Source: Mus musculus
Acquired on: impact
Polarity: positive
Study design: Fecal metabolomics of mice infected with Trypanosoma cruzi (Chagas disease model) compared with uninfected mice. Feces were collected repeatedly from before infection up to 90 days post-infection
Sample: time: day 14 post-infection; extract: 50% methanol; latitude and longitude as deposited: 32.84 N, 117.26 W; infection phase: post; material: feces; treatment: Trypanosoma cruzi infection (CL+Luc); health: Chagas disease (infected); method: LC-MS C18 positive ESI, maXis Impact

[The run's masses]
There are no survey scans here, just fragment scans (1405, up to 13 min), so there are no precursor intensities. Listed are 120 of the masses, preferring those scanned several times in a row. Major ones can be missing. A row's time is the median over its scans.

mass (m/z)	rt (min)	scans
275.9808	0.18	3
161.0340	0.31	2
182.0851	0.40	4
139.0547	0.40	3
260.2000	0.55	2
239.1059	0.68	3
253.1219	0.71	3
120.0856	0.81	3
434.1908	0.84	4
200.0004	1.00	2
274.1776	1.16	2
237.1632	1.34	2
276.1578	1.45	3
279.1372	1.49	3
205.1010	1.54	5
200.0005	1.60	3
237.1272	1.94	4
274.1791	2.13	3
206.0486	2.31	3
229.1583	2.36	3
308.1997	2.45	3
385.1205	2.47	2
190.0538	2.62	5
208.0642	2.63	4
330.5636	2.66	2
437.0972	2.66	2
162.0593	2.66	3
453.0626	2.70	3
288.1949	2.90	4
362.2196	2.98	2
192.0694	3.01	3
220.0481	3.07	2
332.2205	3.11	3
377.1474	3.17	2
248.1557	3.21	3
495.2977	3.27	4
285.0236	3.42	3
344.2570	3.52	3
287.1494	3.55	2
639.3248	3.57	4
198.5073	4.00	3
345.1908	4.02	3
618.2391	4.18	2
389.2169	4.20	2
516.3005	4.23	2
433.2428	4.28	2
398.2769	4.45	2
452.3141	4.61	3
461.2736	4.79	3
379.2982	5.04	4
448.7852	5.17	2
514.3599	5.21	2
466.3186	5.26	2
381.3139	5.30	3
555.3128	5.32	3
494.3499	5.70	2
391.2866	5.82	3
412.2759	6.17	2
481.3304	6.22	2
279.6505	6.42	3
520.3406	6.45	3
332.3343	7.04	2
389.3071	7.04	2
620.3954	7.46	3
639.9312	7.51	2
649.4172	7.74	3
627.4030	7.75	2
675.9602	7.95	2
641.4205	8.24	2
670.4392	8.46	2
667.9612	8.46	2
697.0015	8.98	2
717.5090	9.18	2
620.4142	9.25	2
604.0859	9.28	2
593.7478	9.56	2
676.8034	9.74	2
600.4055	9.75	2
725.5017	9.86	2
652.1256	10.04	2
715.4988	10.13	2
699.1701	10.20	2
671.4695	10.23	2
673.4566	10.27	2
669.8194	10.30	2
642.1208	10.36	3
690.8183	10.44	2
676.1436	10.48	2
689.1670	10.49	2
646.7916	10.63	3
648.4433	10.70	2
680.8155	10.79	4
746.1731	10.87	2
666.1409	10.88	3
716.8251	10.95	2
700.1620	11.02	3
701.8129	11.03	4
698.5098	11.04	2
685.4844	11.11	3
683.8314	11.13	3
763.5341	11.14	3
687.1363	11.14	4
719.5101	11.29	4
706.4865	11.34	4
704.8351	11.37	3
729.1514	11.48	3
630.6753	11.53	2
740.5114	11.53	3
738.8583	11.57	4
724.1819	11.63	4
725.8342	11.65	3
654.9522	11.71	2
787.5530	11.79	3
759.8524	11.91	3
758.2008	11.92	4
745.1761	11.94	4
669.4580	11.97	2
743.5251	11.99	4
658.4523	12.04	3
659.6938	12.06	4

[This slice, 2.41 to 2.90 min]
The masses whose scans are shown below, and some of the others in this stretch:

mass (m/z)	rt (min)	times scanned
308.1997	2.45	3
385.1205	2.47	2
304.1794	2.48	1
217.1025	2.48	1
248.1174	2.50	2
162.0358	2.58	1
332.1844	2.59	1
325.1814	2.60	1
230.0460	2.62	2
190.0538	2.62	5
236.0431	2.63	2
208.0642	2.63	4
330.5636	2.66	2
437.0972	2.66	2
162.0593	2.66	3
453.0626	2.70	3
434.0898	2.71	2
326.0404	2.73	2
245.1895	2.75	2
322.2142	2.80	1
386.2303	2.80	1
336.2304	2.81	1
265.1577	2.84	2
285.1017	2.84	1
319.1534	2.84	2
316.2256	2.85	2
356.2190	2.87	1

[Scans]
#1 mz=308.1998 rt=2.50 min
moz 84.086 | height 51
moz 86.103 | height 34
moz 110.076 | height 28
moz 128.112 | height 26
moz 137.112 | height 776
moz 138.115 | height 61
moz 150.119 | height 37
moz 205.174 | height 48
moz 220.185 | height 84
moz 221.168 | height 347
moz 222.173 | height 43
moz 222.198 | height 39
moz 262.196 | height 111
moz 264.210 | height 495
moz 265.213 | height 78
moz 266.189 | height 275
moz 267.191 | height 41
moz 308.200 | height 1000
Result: Best ion formula, uncertain: C16H26N3O3+. This scan alone may not settle the call.

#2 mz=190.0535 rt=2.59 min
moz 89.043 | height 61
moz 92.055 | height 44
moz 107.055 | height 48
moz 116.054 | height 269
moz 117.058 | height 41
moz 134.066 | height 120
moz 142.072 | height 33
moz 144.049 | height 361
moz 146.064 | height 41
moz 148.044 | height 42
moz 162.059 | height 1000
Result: Reads as metal adduct ion.

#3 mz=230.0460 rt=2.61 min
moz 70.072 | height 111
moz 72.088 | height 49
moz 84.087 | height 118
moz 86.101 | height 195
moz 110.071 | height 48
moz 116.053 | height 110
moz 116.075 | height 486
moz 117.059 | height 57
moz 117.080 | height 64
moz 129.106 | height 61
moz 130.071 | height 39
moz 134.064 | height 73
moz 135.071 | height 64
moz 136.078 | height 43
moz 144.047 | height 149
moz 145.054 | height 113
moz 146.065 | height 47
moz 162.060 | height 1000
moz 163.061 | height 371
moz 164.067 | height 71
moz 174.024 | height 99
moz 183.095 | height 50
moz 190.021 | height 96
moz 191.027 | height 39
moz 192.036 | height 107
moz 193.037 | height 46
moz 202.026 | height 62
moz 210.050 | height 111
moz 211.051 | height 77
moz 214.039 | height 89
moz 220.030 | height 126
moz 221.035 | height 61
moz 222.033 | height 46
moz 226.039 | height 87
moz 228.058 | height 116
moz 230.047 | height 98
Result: Likely formula C7H13NO4S ([M+Na]+, ion C7H13NNaO4S+). Likely class: Carboxylic acids and derivatives. This ion alone may not settle the call.
Peak assignments:
116.053 C5H10NS+
134.064 C5H12NOS+ (loss of C2HNaO3)
144.047 C4H11NNaOS+ (loss of C3H2O3)
146.065 C6H12NOS+ (loss of CHNaO3)
162.060 C6H12NO2S+ (loss of CHNaO2)
174.024 C6H8NO3S+
230.047 C7H13NNaO4S+ (precursor)

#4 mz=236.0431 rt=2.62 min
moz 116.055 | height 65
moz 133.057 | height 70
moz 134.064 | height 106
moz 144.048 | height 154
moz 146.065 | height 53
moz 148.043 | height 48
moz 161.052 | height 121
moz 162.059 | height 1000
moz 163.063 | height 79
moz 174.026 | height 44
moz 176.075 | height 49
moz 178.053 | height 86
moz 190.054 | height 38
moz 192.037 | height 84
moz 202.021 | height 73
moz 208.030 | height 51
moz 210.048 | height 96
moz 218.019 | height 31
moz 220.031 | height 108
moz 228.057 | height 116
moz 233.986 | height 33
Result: Candidate ion formulas, none certain: C8H14NO3S2+ 0.13.

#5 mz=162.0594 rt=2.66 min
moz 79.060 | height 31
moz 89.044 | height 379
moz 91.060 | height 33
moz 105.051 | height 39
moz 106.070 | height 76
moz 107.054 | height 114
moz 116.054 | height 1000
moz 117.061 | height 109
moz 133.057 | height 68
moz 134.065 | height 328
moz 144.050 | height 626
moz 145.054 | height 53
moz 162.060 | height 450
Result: Likely formula C6H11NO2S ([M+H]+, ion C6H12NO2S+). This scan alone may not settle the call.
Peak assignments:
106.070 C4H12NS+ (loss of C2O2)
116.054 C5H10NS+ (loss of CH2O2)
134.065 C5H12NOS+ (loss of CO)
144.050 C6H10NOS+ (loss of H2O)
162.060 C6H12NO2S+ (precursor)

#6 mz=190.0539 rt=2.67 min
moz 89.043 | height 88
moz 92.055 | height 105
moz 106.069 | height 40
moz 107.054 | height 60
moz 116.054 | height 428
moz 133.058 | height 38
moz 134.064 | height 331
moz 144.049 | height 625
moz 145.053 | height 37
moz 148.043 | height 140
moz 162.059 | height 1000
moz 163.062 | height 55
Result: Appears at about the same time as scan 3, and together they fit one molecule, C7H13NO4S, as [M+Na]+ there and [M+H-H2O]+ here. Without that clue: Reads as metal adduct ion.

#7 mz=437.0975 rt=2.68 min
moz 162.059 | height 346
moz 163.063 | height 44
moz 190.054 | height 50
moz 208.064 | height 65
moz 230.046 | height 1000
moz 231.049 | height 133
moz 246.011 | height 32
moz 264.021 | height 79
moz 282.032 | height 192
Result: Best ion formula, uncertain: C20H18N2NaO8+.
Peak assignments:
230.046 C12H8NO4+

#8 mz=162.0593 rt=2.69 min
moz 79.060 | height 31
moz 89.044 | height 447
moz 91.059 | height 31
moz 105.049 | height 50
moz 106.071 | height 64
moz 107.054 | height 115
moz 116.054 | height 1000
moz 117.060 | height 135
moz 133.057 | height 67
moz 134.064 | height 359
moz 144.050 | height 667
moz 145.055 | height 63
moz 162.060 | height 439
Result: Likely formula C6H11NO2S ([M+H]+, ion C6H12NO2S+). This scan alone may not settle the call.
Peak assignments:
116.054 C5H10NS+ (loss of CH2O2)
134.064 C5H12NOS+ (loss of CO)
144.050 C6H10NOS+ (loss of H2O)
162.060 C6H12NO2S+ (precursor)

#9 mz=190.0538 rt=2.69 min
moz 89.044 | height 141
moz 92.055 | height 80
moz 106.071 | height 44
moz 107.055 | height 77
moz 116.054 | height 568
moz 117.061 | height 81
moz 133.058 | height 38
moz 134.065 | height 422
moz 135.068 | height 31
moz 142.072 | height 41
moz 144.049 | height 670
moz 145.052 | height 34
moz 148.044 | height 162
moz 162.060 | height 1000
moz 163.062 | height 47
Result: Appears at about the same time as scan 3, and together they fit one molecule, C7H13NO4S, as [M+Na]+ there and [M+H-H2O]+ here. Without that clue: Reads as metal adduct ion.

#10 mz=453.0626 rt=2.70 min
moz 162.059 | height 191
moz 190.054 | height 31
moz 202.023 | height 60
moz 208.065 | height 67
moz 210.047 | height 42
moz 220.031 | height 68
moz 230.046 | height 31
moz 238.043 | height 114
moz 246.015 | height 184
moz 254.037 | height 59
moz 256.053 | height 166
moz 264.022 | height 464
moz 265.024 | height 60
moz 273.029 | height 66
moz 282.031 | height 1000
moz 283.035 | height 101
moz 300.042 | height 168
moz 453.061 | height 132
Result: Candidate ion formulas, none certain: C18H17N2O10S+ 0.14.

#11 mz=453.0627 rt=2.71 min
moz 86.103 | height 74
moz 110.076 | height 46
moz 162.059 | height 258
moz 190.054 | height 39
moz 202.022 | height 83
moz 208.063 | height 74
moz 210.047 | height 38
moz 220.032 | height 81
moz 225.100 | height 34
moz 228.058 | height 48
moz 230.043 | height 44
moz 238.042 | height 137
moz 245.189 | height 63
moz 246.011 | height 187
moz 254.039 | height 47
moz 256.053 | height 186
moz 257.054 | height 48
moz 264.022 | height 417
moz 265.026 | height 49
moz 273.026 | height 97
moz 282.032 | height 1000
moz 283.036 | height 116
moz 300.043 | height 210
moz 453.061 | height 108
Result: Candidate ion formulas, none certain: C18H17N2O10S+ 0.10.

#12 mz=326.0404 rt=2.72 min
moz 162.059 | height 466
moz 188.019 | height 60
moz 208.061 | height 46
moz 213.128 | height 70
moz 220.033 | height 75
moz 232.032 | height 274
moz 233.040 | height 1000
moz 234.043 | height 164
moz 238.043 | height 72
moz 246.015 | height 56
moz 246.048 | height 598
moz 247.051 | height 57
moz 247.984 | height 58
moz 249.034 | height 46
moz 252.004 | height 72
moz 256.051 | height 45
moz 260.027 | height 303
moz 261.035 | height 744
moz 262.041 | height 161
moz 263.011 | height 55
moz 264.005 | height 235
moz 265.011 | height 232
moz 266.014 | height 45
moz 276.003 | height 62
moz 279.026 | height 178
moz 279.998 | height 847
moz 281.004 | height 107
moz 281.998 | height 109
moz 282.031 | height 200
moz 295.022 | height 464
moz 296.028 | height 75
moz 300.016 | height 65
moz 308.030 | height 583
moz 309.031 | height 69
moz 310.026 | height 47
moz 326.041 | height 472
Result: [M+H]+ of C11H11N5O3S2, probably Urothion, CSc1c(C(O)CO)sc2nc3nc(N)[nH]c(=O)c3nc12.
Peak assignments:
208.061 C11H6N5+
256.051 C8H10N5O3S+ (loss of C3H2S)
262.041 C10H8N5O2S+ (loss of CH4OS)
276.003 C10H6N5OS2+
279.026 C10H9N5OS2+•
279.998 C9H6N5O2S2+ (loss of C2H6O)
295.022 C10H9N5O2S2+•
296.028 C10H10N5O2S2+ (loss of CH2O)
308.030 C11H10N5O2S2+ (loss of H2O)
326.041 C11H12N5O3S2+ (precursor)
Structure candidates for C11H11N5O3S2 [M+H]+, most likely first:
Urothion, CSc1c(C(O)CO)sc2nc3nc(N)[nH]c(=O)c3nc12: 0.80
something else: 0.20

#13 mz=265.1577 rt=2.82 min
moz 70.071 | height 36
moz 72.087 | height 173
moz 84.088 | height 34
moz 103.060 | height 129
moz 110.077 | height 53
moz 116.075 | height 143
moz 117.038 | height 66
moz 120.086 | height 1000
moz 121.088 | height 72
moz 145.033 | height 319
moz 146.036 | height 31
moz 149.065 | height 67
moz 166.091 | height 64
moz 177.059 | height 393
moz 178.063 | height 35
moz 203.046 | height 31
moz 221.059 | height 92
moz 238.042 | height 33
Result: Likely formula C14H20N2O3 ([M+H]+, ion C14H21N2O3+). Much of the strong signal is not assigned to this ion.

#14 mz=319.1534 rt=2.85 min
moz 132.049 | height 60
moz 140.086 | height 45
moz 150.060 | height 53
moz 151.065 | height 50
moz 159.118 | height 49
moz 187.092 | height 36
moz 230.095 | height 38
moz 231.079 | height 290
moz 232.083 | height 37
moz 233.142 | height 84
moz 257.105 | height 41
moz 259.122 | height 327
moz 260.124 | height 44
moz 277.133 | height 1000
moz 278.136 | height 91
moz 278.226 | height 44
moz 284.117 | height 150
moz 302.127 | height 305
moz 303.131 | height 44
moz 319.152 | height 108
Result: Best ion formula, uncertain: C14H19N6O3+. This scan alone may not settle the call.
Peak assignments:
231.079 C12H11N2O3+ (loss of C2H8N4)
233.142 C12H17N4O+ (loss of C2H2N2O2)
257.105 C13H13N4O2+ (loss of CH6N2O)
259.122 C13H15N4O2+ (loss of CH4N2O)
277.133 C13H17N4O3+ (loss of CH2N2)
284.117 C14H14N5O2+ (loss of H2O + NH3)
302.127 C14H16N5O3+ (loss of NH3)
319.152 C14H19N6O3+ (precursor)

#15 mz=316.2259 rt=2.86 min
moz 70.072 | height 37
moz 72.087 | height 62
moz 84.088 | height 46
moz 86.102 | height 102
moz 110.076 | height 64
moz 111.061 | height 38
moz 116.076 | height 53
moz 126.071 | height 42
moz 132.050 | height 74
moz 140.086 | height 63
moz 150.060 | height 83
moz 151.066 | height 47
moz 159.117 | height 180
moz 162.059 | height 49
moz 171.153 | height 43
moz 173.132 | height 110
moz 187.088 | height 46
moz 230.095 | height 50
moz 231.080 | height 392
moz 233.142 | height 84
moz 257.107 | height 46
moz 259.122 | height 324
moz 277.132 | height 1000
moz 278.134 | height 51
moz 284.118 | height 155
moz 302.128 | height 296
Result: Best ion formula, uncertain: C15H30N3O4+. This scan alone may not settle the call. Much of the strong signal is not assigned to this ion.

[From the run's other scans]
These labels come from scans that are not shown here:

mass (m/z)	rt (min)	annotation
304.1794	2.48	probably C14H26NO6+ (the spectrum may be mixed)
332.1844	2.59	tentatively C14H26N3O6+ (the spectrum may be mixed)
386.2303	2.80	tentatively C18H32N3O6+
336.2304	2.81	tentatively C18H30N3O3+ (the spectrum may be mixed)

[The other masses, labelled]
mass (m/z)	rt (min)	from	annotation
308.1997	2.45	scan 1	tentatively C16H26N3O3+
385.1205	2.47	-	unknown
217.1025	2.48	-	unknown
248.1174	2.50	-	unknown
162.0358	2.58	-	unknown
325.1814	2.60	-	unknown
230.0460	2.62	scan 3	probably C7H13NO4S [M+Na]+
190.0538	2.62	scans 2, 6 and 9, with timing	probably [M+H-H2O]+ of the molecule that gives 230.0460 (C7H13NO4S)
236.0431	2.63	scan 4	unknown
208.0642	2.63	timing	probably [M+H]+ of the molecule that gives 230.0460 (C7H13NO4S)
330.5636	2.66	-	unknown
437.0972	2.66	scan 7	tentatively C20H18N2NaO8+
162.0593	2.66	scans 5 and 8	probably C6H11NO2S [M+H]+
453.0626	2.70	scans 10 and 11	unknown
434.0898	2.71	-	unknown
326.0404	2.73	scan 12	likely Urothion, C11H11N5O3S2 [M+H]+
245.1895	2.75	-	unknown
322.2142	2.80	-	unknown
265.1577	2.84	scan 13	probably C14H20N2O3 [M+H]+ (the spectrum may be mixed)
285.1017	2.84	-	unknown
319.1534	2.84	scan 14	tentatively C14H19N6O3+
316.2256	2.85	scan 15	tentatively C15H30N3O4+ (the spectrum may be mixed)
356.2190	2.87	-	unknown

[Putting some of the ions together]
- At 2.62 min, 3 masses probably come from one molecule, C7H13NO4S: 230.0460 [M+Na]+, 208.0642 [M+H]+ and 190.0538 [M+H-H2O]+.